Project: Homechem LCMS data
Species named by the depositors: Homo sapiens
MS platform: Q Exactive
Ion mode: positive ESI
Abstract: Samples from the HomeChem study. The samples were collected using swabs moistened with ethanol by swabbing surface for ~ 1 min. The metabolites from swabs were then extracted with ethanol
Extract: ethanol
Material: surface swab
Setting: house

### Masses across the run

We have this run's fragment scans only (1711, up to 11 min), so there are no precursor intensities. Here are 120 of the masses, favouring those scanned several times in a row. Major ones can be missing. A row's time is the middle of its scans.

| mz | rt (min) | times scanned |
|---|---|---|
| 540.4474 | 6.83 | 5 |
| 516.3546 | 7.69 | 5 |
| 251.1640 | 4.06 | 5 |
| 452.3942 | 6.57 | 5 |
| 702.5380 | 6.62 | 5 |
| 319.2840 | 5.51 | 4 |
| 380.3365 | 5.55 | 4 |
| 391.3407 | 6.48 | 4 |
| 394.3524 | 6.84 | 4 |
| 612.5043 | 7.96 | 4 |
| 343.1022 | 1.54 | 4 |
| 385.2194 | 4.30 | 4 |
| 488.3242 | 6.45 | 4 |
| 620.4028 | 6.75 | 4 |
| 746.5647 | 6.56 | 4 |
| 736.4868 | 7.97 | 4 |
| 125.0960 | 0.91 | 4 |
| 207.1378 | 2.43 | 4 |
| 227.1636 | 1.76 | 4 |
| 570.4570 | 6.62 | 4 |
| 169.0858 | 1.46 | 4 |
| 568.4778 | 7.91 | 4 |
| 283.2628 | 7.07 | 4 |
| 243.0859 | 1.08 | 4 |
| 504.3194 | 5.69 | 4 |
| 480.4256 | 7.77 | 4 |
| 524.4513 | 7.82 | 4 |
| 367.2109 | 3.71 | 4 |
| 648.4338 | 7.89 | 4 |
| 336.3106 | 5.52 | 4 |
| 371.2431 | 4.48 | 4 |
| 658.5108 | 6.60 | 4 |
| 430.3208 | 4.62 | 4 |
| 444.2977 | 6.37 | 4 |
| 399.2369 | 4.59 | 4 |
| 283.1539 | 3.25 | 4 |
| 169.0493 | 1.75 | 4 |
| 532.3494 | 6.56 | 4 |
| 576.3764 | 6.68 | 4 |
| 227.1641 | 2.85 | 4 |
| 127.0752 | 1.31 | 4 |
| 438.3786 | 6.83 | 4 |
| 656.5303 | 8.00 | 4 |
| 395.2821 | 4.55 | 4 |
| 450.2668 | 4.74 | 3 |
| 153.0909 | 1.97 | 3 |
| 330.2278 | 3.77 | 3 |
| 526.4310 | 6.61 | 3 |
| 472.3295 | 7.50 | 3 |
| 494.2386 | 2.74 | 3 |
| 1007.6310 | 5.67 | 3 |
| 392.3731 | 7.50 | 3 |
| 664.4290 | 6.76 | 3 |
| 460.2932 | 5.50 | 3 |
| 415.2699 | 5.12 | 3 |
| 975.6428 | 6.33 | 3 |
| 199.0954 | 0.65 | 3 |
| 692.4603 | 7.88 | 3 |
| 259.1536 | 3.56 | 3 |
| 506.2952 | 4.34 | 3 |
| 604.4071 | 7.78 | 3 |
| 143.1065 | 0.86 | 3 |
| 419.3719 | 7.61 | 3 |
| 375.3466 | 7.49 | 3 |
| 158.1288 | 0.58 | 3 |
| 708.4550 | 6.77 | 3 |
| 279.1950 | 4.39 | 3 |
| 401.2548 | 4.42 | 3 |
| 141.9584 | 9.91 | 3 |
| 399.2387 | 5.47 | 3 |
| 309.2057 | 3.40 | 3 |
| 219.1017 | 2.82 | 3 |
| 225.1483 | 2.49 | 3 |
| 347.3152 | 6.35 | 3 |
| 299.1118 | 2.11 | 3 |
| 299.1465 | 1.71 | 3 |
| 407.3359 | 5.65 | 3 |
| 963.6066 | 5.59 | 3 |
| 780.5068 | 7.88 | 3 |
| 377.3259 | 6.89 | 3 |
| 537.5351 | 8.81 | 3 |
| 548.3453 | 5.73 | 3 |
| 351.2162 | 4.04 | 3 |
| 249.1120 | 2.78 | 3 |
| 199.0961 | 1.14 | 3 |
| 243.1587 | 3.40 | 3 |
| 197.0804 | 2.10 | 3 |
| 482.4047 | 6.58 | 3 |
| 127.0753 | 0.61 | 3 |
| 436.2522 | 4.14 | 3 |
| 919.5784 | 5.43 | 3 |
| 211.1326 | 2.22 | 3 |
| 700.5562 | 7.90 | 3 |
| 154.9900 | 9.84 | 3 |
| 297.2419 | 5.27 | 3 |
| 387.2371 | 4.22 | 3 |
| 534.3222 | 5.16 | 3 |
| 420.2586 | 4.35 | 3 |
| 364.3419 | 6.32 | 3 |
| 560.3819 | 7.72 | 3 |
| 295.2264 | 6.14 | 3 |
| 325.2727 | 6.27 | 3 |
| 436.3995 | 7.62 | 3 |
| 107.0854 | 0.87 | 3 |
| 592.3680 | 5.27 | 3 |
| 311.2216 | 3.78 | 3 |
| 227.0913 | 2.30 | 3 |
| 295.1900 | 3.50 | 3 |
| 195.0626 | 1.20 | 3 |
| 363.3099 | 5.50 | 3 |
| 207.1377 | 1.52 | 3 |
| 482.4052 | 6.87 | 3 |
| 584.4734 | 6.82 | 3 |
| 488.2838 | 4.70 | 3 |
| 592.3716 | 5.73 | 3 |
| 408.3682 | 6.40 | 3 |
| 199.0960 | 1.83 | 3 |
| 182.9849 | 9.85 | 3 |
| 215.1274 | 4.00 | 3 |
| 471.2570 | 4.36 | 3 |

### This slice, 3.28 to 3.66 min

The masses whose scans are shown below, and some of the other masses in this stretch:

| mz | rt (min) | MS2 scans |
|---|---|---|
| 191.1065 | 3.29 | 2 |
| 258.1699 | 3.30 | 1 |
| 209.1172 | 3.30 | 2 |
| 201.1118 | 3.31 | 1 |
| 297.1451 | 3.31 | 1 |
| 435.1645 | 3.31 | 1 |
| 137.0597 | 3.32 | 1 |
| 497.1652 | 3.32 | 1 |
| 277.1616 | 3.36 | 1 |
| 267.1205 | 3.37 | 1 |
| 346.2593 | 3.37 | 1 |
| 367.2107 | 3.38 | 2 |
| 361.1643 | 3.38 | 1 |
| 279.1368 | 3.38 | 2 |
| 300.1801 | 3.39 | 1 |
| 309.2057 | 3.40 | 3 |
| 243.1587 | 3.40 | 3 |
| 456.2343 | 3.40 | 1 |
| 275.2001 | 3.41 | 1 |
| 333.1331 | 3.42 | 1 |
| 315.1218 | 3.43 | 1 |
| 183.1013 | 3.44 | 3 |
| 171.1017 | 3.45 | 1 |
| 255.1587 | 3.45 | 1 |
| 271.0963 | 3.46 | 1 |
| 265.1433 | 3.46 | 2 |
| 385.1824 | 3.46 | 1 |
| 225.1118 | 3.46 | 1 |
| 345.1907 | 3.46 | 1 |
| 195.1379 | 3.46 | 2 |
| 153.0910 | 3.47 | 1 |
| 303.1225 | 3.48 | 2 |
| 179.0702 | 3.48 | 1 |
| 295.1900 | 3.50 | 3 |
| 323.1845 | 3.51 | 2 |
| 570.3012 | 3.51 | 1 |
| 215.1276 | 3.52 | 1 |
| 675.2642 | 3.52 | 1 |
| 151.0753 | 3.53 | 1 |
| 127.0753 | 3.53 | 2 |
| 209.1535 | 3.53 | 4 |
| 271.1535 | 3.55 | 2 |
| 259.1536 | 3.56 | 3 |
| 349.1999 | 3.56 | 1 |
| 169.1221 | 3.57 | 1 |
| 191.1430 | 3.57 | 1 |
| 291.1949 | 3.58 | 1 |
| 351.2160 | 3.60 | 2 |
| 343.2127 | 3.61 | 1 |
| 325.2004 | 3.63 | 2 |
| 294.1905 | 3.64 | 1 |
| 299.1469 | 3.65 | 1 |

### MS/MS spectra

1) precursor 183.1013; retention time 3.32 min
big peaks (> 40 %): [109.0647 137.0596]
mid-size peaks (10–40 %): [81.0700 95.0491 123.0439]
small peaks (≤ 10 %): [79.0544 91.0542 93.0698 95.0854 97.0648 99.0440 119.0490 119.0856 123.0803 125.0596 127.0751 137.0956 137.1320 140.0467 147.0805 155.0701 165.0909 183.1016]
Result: Ion formula C10H15O3+; adduct and structure open.
Assigned peaks:
- 81.0700: C6H9+
- 93.0698: C7H9+ (loss of C3H6O3)
- 95.0491: C6H7O+ (loss of C4H8O2)
- 95.0854: C7H11+ (loss of C3H4O3)
- 99.0440: C5H7O2+ (loss of C5H8O)
- 109.0647: C7H9O+ (loss of C3H6O2)
- 123.0439: C7H7O2+ (loss of C3H8O)
- 123.0803: C8H11O+ (loss of C2H4O2)
- 125.0596: C7H9O2+ (loss of C3H6O)
- 137.0596: C8H9O2+ (loss of C2H6O)
- 137.0956: C9H13O+ (loss of CH2O2)
- 155.0701: C8H11O3+ (loss of C2H4)
- 165.0909: C10H13O2+ (loss of H2O)
- 183.1016: C10H15O3+ precursor

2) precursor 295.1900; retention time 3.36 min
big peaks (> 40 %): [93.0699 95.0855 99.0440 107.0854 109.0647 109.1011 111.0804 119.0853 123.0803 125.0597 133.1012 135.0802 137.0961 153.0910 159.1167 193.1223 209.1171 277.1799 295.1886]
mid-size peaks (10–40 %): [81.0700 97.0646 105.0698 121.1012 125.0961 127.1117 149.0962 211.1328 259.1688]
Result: Ion formula C17H27O4+; adduct and structure open.
Assigned peaks:
- 81.0700: C6H9+
- 93.0699: C7H9+
- 95.0855: C7H11+
- 97.0646: C6H9O+
- 99.0440: C5H7O2+
- 105.0698: C8H9+
- 107.0854: C8H11+
- 109.0647: C7H9O+
- 109.1011: C8H13+
- 111.0804: C7H11O+
- 119.0853: C9H11+
- 121.1012: C9H13+
- 123.0803: C8H11O+
- 125.0597: C7H9O2+
- 127.1117: C8H15O+
- 133.1012: C10H13+
- 137.0961: C9H13O+
- 149.0962: C10H13O+
- 153.0910: C9H13O2+
- 159.1167: C12H15+
- 193.1223: C12H17O2+
- 209.1171: C12H17O3+ (loss of C5H10O)
- 211.1328: C12H19O3+ (loss of C5H8O)
- 259.1688: C17H23O2+ (loss of 2 H2O)
- 277.1799: C17H25O3+ (loss of H2O)
- 295.1886: C17H27O4+ precursor

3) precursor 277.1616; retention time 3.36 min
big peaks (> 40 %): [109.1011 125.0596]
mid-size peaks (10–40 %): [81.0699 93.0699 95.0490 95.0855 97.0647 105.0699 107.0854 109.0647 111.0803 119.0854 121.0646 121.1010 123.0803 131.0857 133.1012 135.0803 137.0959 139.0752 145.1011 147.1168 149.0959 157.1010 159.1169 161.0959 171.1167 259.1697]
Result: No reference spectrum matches. No formula scored well. Low-mass fragments fit 171.1167 C13H15+, 159.1169 C12H15+, 157.1010 C12H13+, 149.0959 C10H13O+, 147.1168 C11H15+, 145.1011 C11H13+, 137.0959 C9H13O+, 133.1012 C10H13+, 131.0857 C10H11+, 123.0803 C8H11O+, 121.1010 C9H13+, 121.0646 C8H9O+, 119.0854 C9H11+, 111.0803 C7H11O+, 109.1011 C8H13+, 109.0647 C7H9O+, 107.0854 C8H11+, 105.0699 C8H9+, 97.0647 C6H9O+, 95.0855 C7H11+, 95.0490 C6H7O+, 93.0699 C7H9+, 81.0699 C6H9+.

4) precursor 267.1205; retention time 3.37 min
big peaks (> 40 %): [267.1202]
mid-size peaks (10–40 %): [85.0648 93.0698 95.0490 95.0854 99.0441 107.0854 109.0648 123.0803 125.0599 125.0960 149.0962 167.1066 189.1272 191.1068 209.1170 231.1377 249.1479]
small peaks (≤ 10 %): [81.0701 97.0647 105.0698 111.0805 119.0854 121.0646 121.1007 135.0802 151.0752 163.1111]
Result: Likely formula C12H20O5 ([M+Na]+, ion C12H20NaO5+).
Assigned peaks:
- 81.0701: C6H9+
- 85.0648: C5H9O+
- 93.0698: C7H9+
- 95.0490: C6H7O+
- 95.0854: C7H11+
- 97.0647: C6H9O+
- 99.0441: C5H7O2+
- 105.0698: C8H9+
- 107.0854: C8H11+
- 109.0648: C7H9O+
- 111.0805: C7H11O+
- 119.0854: C9H11+
- 121.0646: C8H9O+
- 121.1007: C9H13+
- 123.0803: C8H11O+
- 125.0599: C7H9O2+
- 149.0962: C10H13O+
- 151.0752: C9H11O2+
- 163.1111: C11H15O+
- 167.1066: C10H15O2+
- 191.1068: C12H15O2+
- 209.1170: C12H17O3+
- 267.1202: C12H20NaO5+ precursor

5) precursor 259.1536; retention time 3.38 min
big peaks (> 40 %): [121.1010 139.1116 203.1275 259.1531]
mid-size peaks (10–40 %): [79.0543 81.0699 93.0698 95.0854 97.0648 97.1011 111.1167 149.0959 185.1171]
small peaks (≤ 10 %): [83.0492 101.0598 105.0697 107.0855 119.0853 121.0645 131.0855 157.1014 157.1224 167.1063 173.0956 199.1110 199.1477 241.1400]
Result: Tentative composition C13H23O5+.
Assigned peaks:
- 79.0543: C6H7+
- 81.0699: C6H9+
- 83.0492: C5H7O+
- 93.0698: C7H9+
- 95.0854: C7H11+
- 97.0648: C6H9O+
- 97.1011: C7H13+
- 107.0855: C8H11+
- 111.1167: C8H15+
- 119.0853: C9H11+
- 121.1010: C9H13+
- 131.0855: C10H11+
- 139.1116: C9H15O+
- 149.0959: C10H13O+
- 167.1063: C10H15O2+ (loss of C3H8O3)
- 185.1171: C10H17O3+ (loss of C3H6O2)
- 203.1275: C10H19O4+ (loss of C3H4O)
- 259.1531: C13H23O5+ precursor
Possible structures for C13H22O5 [M+H]+ (probability):
- 10-(oxiran-2-ylmethoxy)-10-oxodecanoic acid, O=C(O)CCCCCCCCC(=O)OCC1CO1: 0.25
- none of these: 0.75

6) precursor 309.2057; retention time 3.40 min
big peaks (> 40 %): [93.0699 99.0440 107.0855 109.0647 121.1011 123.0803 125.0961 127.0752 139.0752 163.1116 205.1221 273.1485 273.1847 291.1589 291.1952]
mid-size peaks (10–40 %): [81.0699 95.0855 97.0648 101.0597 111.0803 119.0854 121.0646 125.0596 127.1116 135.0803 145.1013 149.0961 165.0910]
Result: Ion formula C18H29O4+; adduct and structure open.
Assigned peaks:
- 81.0699: C6H9+
- 93.0699: C7H9+
- 95.0855: C7H11+
- 97.0648: C6H9O+
- 99.0440: C5H7O2+
- 101.0597: C5H9O2+
- 107.0855: C8H11+
- 109.0647: C7H9O+
- 111.0803: C7H11O+
- 119.0854: C9H11+
- 121.0646: C8H9O+
- 121.1011: C9H13+
- 123.0803: C8H11O+
- 125.0596: C7H9O2+
- 127.0752: C7H11O2+
- 127.1116: C8H15O+
- 139.0752: C8H11O2+
- 145.1013: C11H13+
- 149.0961: C10H13O+
- 163.1116: C11H15O+
- 165.0910: C10H13O2+
- 205.1221: C13H17O2+
- 273.1847: C18H25O2+ (loss of 2 H2O)
- 291.1952: C18H27O3+ (loss of H2O)

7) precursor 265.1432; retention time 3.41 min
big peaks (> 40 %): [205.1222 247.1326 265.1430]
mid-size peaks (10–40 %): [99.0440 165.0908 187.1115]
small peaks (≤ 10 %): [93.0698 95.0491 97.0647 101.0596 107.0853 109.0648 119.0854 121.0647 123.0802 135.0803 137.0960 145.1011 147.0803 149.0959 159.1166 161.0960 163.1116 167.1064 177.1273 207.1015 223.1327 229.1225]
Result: Ion formula C15H21O4+; adduct and structure open.
Assigned peaks:
- 93.0698: C7H9+
- 95.0491: C6H7O+
- 97.0647: C6H9O+
- 99.0440: C5H7O2+
- 101.0596: C5H9O2+
- 107.0853: C8H11+
- 109.0648: C7H9O+
- 119.0854: C9H11+
- 121.0647: C8H9O+
- 123.0802: C8H11O+
- 137.0960: C9H13O+
- 145.1011: C11H13+
- 147.0803: C10H11O+
- 149.0959: C10H13O+
- 159.1166: C12H15+
- 161.0960: C11H13O+
- 163.1116: C11H15O+
- 165.0908: C10H13O2+
- 167.1064: C10H15O2+ (loss of C5H6O2)
- 177.1273: C12H17O+ (loss of C3H4O3)
- 187.1115: C13H15O+ (loss of C2H6O3)
- 205.1222: C13H17O2+ (loss of C2H4O2)
- 207.1015: C12H15O3+ (loss of C3H6O)
- 223.1327: C13H19O3+ (loss of C2H2O)
- 229.1225: C15H17O2+ (loss of 2 H2O)
- 247.1326: C15H19O3+ (loss of H2O)
- 265.1430: C15H21O4+ precursor

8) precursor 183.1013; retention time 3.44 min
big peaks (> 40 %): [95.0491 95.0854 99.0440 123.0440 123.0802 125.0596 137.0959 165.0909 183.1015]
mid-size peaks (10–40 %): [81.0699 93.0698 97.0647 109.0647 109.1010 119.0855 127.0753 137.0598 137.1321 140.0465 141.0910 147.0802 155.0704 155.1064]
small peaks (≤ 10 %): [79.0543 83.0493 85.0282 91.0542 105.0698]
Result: Ion formula C10H15O3+; adduct and structure open.
Assigned peaks:
- 79.0543: C6H7+
- 81.0699: C6H9+
- 83.0493: C5H7O+
- 85.0282: C4H5O2+ (loss of C6H10O)
- 91.0542: C7H7+ (loss of C3H8O3)
- 93.0698: C7H9+ (loss of C3H6O3)
- 95.0491: C6H7O+ (loss of C4H8O2)
- 95.0854: C7H11+ (loss of C3H4O3)
- 97.0647: C6H9O+ (loss of C4H6O2)
- 99.0440: C5H7O2+ (loss of C5H8O)
- 105.0698: C8H9+ (loss of C2H6O3)
- 109.0647: C7H9O+ (loss of C3H6O2)
- 109.1010: C8H13+ (loss of C2H2O3)
- 119.0855: C9H11+ (loss of CH2O2 + H2O)
- 123.0440: C7H7O2+ (loss of C3H8O)
- 123.0802: C8H11O+ (loss of C2H4O2)
- 125.0596: C7H9O2+ (loss of C3H6O)
- 127.0753: C7H11O2+ (loss of C3H4O)
- 137.0598: C8H9O2+ (loss of C2H6O)
- 137.0959: C9H13O+ (loss of CH2O2)
- 140.0465: C7H8O3+•
- 141.0910: C8H13O2+ (loss of C2H2O)
- 147.0802: C10H11O+ (loss of 2 H2O)
- 155.0704: C8H11O3+ (loss of C2H4)
- 155.1064: C9H15O2+ (loss of CO)
- 165.0909: C10H13O2+ (loss of H2O)
- 183.1015: C10H15O3+ precursor

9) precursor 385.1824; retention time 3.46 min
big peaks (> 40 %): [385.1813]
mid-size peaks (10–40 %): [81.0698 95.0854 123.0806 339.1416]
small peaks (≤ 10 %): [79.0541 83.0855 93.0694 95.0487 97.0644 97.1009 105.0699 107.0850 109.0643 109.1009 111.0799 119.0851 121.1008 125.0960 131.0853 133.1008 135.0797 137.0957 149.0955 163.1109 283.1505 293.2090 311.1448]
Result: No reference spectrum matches. Formula candidates: C23H29O3S+ 0.28; C17H30NaO8+ 0.23. Mass differences fit C2H6O to 339.1416. Low-mass fragments fit 137.0957 C9H13O+, 133.1008 C10H13+, 131.0853 C10H11+, 123.0806 C8H11O+, 121.1008 C9H13+, 119.0851 C9H11+, 109.1009 C8H13+, 107.0850 C8H11+, 105.0699 C8H9+, 97.1009 C7H13+, 95.0854 C7H11+, 93.0694 C7H9+, 83.0855 C6H11+, 81.0698 C6H9+, 79.0541 C6H7+.

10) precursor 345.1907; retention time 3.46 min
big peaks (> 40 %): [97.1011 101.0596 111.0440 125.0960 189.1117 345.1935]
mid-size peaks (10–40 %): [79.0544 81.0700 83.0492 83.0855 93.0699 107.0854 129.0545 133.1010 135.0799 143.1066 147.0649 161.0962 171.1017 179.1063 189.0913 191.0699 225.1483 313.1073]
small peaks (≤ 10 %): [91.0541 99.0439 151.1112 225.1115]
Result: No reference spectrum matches. Formula candidates: C17H29O7+ 0.87. Assuming C17H29O7+: assigned ions: 225.1483 C13H21O3+, 225.1115 C12H17O4+, 189.1117 C9H17O4+, 189.0913 C12H13O2+, 179.1063 C11H15O2+, 171.1017 C9H15O3+, 161.0962 C11H13O+, 151.1112 C10H15O+, 147.0649 C6H11O4+, 143.1066 C8H15O2+, 133.1010 C10H13+, 129.0545 C6H9O3+, 111.0440 C6H7O2+, 107.0854 C8H11+, 101.0596 C5H9O2+, 99.0439 C5H7O2+, 97.1011 C7H13+, 93.0699 C7H9+, 91.0541 C7H7+, 83.0855 C6H11+, 83.0492 C5H7O+, 81.0700 C6H9+, 79.0544 C6H7+.

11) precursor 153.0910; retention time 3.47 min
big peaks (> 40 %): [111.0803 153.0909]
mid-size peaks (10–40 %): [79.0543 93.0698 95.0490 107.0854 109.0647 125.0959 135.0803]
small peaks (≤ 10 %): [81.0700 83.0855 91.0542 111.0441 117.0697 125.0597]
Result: Ion formula C9H13O2+; adduct and structure open.
Assigned peaks:
- 79.0543: C6H7+ (loss of C3H6O2)
- 81.0700: C6H9+ (loss of C3H4O2)
- 91.0542: C7H7+ (loss of C2H6O2)
- 93.0698: C7H9+ (loss of C2H4O2)
- 95.0490: C6H7O+ (loss of C3H6O)
- 107.0854: C8H11+ (loss of CH2O2)
- 109.0647: C7H9O+ (loss of C2H4O)
- 111.0441: C6H7O2+ (loss of C3H6)
- 111.0803: C7H11O+ (loss of C2H2O)
- 117.0697: C9H9+ (loss of 2 H2O)
- 153.0909: C9H13O2+ precursor

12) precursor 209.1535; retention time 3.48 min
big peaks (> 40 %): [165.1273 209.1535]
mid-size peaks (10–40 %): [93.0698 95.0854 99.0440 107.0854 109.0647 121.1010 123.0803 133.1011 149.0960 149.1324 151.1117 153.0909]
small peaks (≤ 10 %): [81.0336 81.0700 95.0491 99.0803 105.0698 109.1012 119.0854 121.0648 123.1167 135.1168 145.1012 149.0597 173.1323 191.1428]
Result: Ion formula C13H21O2+; adduct and structure open.
Assigned peaks:
- 81.0336: C5H5O+
- 81.0700: C6H9+
- 93.0698: C7H9+
- 95.0491: C6H7O+
- 95.0854: C7H11+
- 99.0440: C5H7O2+
- 99.0803: C6H11O+
- 105.0698: C8H9+
- 107.0854: C8H11+
- 109.0647: C7H9O+
- 109.1012: C8H13+
- 119.0854: C9H11+ (loss of C4H10O2)
- 121.0648: C8H9O+ (loss of C5H12O)
- 121.1010: C9H13+ (loss of C4H8O2)
- 123.0803: C8H11O+ (loss of C5H10O)
- 123.1167: C9H15+ (loss of C4H6O2)
- 133.1011: C10H13+ (loss of C3H8O2)
- 135.1168: C10H15+ (loss of C3H6O2)
- 145.1012: C11H13+
- 149.0960: C10H13O+ (loss of C3H8O)
- 149.1324: C11H17+ (loss of C2H4O2)
- 151.1117: C10H15O+ (loss of C3H6O)
- 153.0909: C9H13O2+ (loss of C4H8)
- 165.1273: C11H17O+ (loss of C2H4O)
- 173.1323: C13H17+ (loss of 2 H2O)
- 191.1428: C13H19O+ (loss of H2O)
- 209.1535: C13H21O2+ precursor

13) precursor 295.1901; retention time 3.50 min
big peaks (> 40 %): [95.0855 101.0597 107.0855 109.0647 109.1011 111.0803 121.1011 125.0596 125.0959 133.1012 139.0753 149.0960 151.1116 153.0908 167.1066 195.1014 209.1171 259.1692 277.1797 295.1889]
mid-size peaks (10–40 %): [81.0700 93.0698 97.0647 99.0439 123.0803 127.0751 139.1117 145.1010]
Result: Ion formula C17H27O4+; adduct and structure open.
Assigned peaks:
- 81.0700: C6H9+
- 93.0698: C7H9+
- 95.0855: C7H11+
- 97.0647: C6H9O+
- 99.0439: C5H7O2+
- 101.0597: C5H9O2+
- 107.0855: C8H11+
- 109.0647: C7H9O+
- 109.1011: C8H13+
- 111.0803: C7H11O+
- 121.1011: C9H13+
- 123.0803: C8H11O+
- 125.0596: C7H9O2+
- 127.0751: C7H11O2+
- 133.1012: C10H13+
- 139.0753: C8H11O2+
- 139.1117: C9H15O+
- 145.1010: C11H13+
- 149.0960: C10H13O+
- 151.1116: C10H15O+
- 153.0908: C9H13O2+
- 167.1066: C10H15O2+
- 195.1014: C11H15O3+
- 209.1171: C12H17O3+ (loss of C5H10O)
- 259.1692: C17H23O2+ (loss of 2 H2O)
- 277.1797: C17H25O3+ (loss of H2O)
- 295.1889: C17H27O4+ precursor

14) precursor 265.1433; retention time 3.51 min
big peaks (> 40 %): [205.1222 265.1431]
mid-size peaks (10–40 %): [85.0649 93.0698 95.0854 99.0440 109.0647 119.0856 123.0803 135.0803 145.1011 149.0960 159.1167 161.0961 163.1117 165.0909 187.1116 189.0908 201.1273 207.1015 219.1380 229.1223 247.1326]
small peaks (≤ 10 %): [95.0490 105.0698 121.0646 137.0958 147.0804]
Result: Ion formula C15H21O4+; adduct and structure open.
Assigned peaks:
- 85.0649: C5H9O+
- 93.0698: C7H9+
- 95.0490: C6H7O+
- 95.0854: C7H11+
- 99.0440: C5H7O2+
- 105.0698: C8H9+
- 109.0647: C7H9O+
- 119.0856: C9H11+
- 121.0646: C8H9O+
- 123.0803: C8H11O+
- 137.0958: C9H13O+
- 145.1011: C11H13+
- 147.0804: C10H11O+
- 149.0960: C10H13O+
- 159.1167: C12H15+
- 161.0961: C11H13O+
- 163.1117: C11H15O+
- 165.0909: C10H13O2+
- 187.1116: C13H15O+ (loss of C2H6O3)
- 189.0908: C12H13O2+ (loss of C3H8O2)
- 201.1273: C14H17O+ (loss of CH2O2 + H2O)
- 205.1222: C13H17O2+ (loss of C2H4O2)
- 207.1015: C12H15O3+ (loss of C3H6O)
- 219.1380: C14H19O2+ (loss of CH2O2)
- 229.1223: C15H17O2+ (loss of 2 H2O)
- 247.1326: C15H19O3+ (loss of H2O)
- 265.1431: C15H21O4+ precursor

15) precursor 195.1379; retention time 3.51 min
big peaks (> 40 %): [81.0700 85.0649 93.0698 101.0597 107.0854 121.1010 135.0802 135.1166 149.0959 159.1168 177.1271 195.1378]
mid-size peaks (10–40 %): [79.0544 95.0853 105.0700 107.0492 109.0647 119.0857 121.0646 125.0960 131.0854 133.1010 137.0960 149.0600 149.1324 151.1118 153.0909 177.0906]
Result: Ion formula C12H19O2+; adduct and structure open.
Assigned peaks:
- 79.0544: C6H7+
- 81.0700: C6H9+
- 85.0649: C5H9O+
- 93.0698: C7H9+
- 95.0853: C7H11+
- 101.0597: C5H9O2+ (loss of C7H10)
- 105.0700: C8H9+ (loss of C4H10O2)
- 107.0492: C7H7O+ (loss of C5H12O)
- 107.0854: C8H11+ (loss of C4H8O2)
- 109.0647: C7H9O+ (loss of C5H10O)
- 119.0857: C9H11+ (loss of C3H8O2)
- 121.0646: C8H9O+ (loss of C4H10O)
- 121.1010: C9H13+ (loss of C3H6O2)
- 131.0854: C10H11+
- 133.1010: C10H13+ (loss of C2H6O2)
- 135.1166: C10H15+ (loss of C2H4O2)
- 137.0960: C9H13O+ (loss of C3H6O)
- 149.0959: C10H13O+ (loss of C2H6O)
- 149.1324: C11H17+ (loss of CH2O2)
- 151.1118: C10H15O+ (loss of C2H4O)
- 153.0909: C9H13O2+ (loss of C3H6)
- 159.1168: C12H15+ (loss of 2 H2O)
- 177.1271: C12H17O+ (loss of H2O)
- 195.1378: C12H19O2+ precursor

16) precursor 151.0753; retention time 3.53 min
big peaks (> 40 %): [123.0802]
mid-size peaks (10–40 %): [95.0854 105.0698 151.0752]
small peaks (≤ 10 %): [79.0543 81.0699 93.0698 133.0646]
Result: Ion formula C9H11O2+; adduct and structure open.
Assigned peaks:
- 79.0543: C6H7+ (loss of C3H4O2)
- 95.0854: C7H11+ (loss of C2O2)
- 105.0698: C8H9+ (loss of CH2O2)
- 123.0802: C8H11O+ (loss of CO)
- 133.0646: C9H9O+ (loss of H2O)
- 151.0752: C9H11O2+ precursor

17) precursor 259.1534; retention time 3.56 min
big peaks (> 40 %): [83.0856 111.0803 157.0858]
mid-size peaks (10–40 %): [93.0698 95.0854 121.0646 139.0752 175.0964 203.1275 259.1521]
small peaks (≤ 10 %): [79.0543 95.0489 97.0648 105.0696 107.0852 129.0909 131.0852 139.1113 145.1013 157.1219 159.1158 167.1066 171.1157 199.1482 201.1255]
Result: Likely formula C13H22O5 ([M+H]+, ion C13H23O5+).
Assigned peaks:
- 79.0543: C6H7+
- 83.0856: C6H11+
- 93.0698: C7H9+
- 95.0854: C7H11+
- 97.0648: C6H9O+
- 111.0803: C7H11O+
- 121.0646: C8H9O+
- 129.0909: C7H13O2+
- 139.0752: C8H11O2+
- 157.0858: C8H13O3+
- 157.1219: C9H17O2+
- 175.0964: C8H15O4+ (loss of C5H8O)
- 203.1275: C10H19O4+ (loss of C3H4O)
- 259.1521: C13H23O5+ precursor

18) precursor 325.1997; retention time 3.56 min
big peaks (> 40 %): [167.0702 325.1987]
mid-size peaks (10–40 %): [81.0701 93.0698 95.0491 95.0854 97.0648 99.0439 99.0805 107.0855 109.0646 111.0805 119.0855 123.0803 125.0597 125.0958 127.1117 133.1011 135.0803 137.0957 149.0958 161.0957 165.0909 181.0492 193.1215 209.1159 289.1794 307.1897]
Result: Ion formula C18H29O5+; adduct and structure open.
Assigned peaks:
- 81.0701: C6H9+
- 93.0698: C7H9+
- 95.0491: C6H7O+
- 95.0854: C7H11+
- 97.0648: C6H9O+
- 99.0439: C5H7O2+
- 99.0805: C6H11O+
- 107.0855: C8H11+
- 109.0646: C7H9O+
- 111.0805: C7H11O+
- 119.0855: C9H11+
- 123.0803: C8H11O+
- 125.0597: C7H9O2+
- 127.1117: C8H15O+
- 133.1011: C10H13+
- 137.0957: C9H13O+
- 149.0958: C10H13O+
- 161.0957: C11H13O+
- 165.0909: C10H13O2+
- 167.0702: C9H11O3+
- 181.0492: C9H9O4+
- 193.1215: C12H17O2+
- 289.1794: C18H25O3+ (loss of 2 H2O)
- 307.1897: C18H27O4+ (loss of H2O)
- 325.1987: C18H29O5+ precursor

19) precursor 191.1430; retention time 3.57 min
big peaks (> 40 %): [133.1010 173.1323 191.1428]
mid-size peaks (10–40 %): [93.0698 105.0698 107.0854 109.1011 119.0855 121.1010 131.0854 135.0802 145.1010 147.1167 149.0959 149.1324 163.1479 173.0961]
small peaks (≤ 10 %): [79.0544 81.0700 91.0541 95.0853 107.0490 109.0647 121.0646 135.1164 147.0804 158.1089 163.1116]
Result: Ion formula C13H19O+; adduct and structure open.
Assigned peaks:
- 79.0544: C6H7+
- 81.0700: C6H9+
- 91.0541: C7H7+
- 93.0698: C7H9+ (loss of C6H10O)
- 95.0853: C7H11+ (loss of C6H8O)
- 105.0698: C8H9+ (loss of C5H10O)
- 107.0490: C7H7O+ (loss of C6H12)
- 107.0854: C8H11+ (loss of C5H8O)
- 109.0647: C7H9O+ (loss of C6H10)
- 109.1011: C8H13+ (loss of C5H6O)
- 119.0855: C9H11+ (loss of C4H8O)
- 121.0646: C8H9O+ (loss of C5H10)
- 121.1010: C9H13+ (loss of C4H6O)
- 131.0854: C10H11+ (loss of C3H8O)
- 133.1010: C10H13+ (loss of C3H6O)
- 135.1164: C10H15+ (loss of C3H4O)
- 145.1010: C11H13+ (loss of C2H6O)
- 147.0804: C10H11O+ (loss of C3H8)
- 147.1167: C11H15+ (loss of C2H4O)
- 149.0959: C10H13O+ (loss of C3H6)
- 149.1324: C11H17+ (loss of C2H2O)
- 163.1116: C11H15O+ (loss of C2H4)
- 163.1479: C12H19+ (loss of CO)
- 173.1323: C13H17+ (loss of H2O)
- 191.1428: C13H19O+ precursor

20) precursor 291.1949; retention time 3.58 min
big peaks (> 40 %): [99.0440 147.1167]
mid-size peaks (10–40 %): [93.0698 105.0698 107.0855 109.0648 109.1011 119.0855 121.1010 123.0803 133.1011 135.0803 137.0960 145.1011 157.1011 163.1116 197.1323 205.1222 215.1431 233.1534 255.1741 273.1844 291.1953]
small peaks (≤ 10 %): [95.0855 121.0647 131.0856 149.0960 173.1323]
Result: Ion formula C18H27O3+; adduct and structure open.
Assigned peaks:
- 93.0698: C7H9+
- 95.0855: C7H11+
- 99.0440: C5H7O2+
- 105.0698: C8H9+
- 107.0855: C8H11+
- 109.0648: C7H9O+
- 109.1011: C8H13+
- 119.0855: C9H11+
- 121.0647: C8H9O+
- 121.1010: C9H13+
- 123.0803: C8H11O+
- 131.0856: C10H11+
- 133.1011: C10H13+
- 137.0960: C9H13O+
- 145.1011: C11H13+
- 147.1167: C11H15+
- 149.0960: C10H13O+
- 157.1011: C12H13+
- 163.1116: C11H15O+
- 173.1323: C13H17+
- 197.1323: C15H17+
- 205.1222: C13H17O2+ (loss of C5H10O)
- 215.1431: C15H19O+ (loss of C3H8O2)
- 233.1534: C15H21O2+ (loss of C3H6O)
- 255.1741: C18H23O+ (loss of 2 H2O)
- 273.1844: C18H25O2+ (loss of H2O)
- 291.1953: C18H27O3+ precursor

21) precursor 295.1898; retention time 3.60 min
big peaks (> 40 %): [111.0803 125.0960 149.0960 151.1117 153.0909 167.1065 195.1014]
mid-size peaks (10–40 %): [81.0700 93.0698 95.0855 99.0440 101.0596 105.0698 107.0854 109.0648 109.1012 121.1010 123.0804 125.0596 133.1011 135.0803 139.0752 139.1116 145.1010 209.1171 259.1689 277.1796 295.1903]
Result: Ion formula C17H27O4+; adduct and structure open.
Assigned peaks:
- 81.0700: C6H9+
- 93.0698: C7H9+
- 95.0855: C7H11+
- 99.0440: C5H7O2+
- 101.0596: C5H9O2+
- 105.0698: C8H9+
- 107.0854: C8H11+
- 109.0648: C7H9O+
- 109.1012: C8H13+
- 111.0803: C7H11O+
- 121.1010: C9H13+
- 123.0804: C8H11O+
- 125.0596: C7H9O2+
- 133.1011: C10H13+
- 139.0752: C8H11O2+
- 139.1116: C9H15O+
- 145.1010: C11H13+
- 149.0960: C10H13O+
- 151.1117: C10H15O+
- 153.0909: C9H13O2+
- 167.1065: C10H15O2+
- 195.1014: C11H15O3+
- 209.1171: C12H17O3+ (loss of C5H10O)
- 259.1689: C17H23O2+ (loss of 2 H2O)
- 277.1796: C17H25O3+ (loss of H2O)
- 295.1903: C17H27O4+ precursor

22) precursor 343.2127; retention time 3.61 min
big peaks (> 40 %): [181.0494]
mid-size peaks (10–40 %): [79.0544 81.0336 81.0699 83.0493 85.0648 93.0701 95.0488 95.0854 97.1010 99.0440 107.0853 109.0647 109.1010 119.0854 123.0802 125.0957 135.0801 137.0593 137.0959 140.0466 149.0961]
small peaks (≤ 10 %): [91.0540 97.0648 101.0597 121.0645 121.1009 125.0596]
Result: Tentative composition C18H31O6+.
Assigned peaks:
- 79.0544: C6H7+
- 81.0336: C5H5O+
- 81.0699: C6H9+
- 83.0493: C5H7O+
- 85.0648: C5H9O+
- 91.0540: C7H7+
- 93.0701: C7H9+
- 95.0488: C6H7O+
- 95.0854: C7H11+
- 97.0648: C6H9O+
- 97.1010: C7H13+
- 99.0440: C5H7O2+
- 101.0597: C5H9O2+
- 107.0853: C8H11+
- 109.0647: C7H9O+
- 109.1010: C8H13+
- 119.0854: C9H11+
- 121.0645: C8H9O+
- 121.1009: C9H13+
- 123.0802: C8H11O+
- 125.0596: C7H9O2+
- 137.0593: C8H9O2+
- 137.0959: C9H13O+
- 140.0466: C7H8O3+•
- 149.0961: C10H13O+
- 181.0494: C9H9O4+

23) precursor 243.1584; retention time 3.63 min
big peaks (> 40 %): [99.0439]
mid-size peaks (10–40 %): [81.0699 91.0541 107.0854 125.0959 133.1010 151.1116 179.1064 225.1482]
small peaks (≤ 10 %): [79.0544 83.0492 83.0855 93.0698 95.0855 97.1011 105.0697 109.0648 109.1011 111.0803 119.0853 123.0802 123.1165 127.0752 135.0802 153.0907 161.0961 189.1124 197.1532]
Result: Likely formula C13H22O4 ([M+H]+, ion C13H23O4+).
Assigned peaks:
- 79.0544: C6H7+
- 81.0699: C6H9+
- 91.0541: C7H7+
- 93.0698: C7H9+
- 97.1011: C7H13+
- 99.0439: C5H7O2+
- 105.0697: C8H9+
- 107.0854: C8H11+
- 109.1011: C8H13+
- 111.0803: C7H11O+
- 119.0853: C9H11+
- 123.0802: C8H11O+
- 123.1165: C9H15+
- 133.1010: C10H13+
- 151.1116: C10H15O+ (loss of C3H8O3)
- 153.0907: C9H13O2+ (loss of C4H10O2)
- 161.0961: C11H13O+
- 179.1064: C11H15O2+
- 225.1482: C13H21O3+ (loss of H2O)

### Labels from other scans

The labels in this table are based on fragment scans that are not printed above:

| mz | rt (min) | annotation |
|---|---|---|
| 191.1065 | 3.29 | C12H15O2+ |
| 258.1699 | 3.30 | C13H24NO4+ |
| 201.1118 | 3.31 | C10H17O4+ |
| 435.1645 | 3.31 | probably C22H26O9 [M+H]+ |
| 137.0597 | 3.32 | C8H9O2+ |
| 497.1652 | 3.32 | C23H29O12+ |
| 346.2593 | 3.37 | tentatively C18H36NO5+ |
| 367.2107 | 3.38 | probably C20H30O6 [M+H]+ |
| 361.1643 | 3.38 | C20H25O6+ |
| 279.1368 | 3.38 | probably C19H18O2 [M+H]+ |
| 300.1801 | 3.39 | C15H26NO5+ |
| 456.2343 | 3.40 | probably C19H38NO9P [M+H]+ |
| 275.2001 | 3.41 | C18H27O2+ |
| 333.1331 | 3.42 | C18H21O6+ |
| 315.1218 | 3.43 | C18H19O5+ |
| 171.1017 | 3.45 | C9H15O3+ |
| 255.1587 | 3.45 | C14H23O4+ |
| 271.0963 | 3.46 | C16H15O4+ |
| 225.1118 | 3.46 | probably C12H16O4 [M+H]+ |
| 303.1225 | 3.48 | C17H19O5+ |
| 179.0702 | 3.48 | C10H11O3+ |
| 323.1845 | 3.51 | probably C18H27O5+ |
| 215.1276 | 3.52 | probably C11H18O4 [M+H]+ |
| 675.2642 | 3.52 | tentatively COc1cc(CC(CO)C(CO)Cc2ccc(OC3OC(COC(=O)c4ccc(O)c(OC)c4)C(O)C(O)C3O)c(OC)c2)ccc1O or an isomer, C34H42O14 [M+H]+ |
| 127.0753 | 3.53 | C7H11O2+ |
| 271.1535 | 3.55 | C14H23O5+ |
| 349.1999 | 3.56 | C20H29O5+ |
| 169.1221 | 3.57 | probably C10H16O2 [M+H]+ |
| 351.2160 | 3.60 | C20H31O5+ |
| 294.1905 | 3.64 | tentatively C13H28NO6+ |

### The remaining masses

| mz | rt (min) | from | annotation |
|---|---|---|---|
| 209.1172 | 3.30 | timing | probably [M+H-2H2O]+ of the molecule that gives 267.1205 (C12H20O5) |
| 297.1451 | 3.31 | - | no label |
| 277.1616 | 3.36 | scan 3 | no label |
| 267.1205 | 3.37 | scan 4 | probably C12H20O5 [M+Na]+ |
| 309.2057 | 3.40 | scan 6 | C18H29O4+ |
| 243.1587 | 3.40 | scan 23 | probably C13H22O4 [M+H]+ |
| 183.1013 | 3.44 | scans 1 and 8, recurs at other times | C10H15O3+ (perhaps background, or a peak's tail) |
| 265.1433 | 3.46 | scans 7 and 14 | C15H21O4+ |
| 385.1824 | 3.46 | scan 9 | no label |
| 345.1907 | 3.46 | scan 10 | no label |
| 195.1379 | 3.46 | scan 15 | C12H19O2+ |
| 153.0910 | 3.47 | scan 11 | C9H13O2+ |
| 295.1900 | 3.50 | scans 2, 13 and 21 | C17H27O4+ |
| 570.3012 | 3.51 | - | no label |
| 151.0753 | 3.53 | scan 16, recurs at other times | C9H11O2+ (perhaps background, or a peak's tail) |
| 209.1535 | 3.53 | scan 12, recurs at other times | C13H21O2+ (perhaps background, or a peak's tail) |
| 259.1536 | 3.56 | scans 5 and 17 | probably C13H22O5 [M+H]+ |
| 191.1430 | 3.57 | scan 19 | C13H19O+ |
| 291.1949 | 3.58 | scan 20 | C18H27O3+ |
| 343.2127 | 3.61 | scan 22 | tentatively C18H31O6+ |
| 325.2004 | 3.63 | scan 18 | C18H29O5+ |
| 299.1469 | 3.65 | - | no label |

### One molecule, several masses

- At 3.37 min, 2 masses probably come from one molecule, C12H20O5: 267.1205 [M+Na]+ and 209.1172 [M+H-2H2O]+.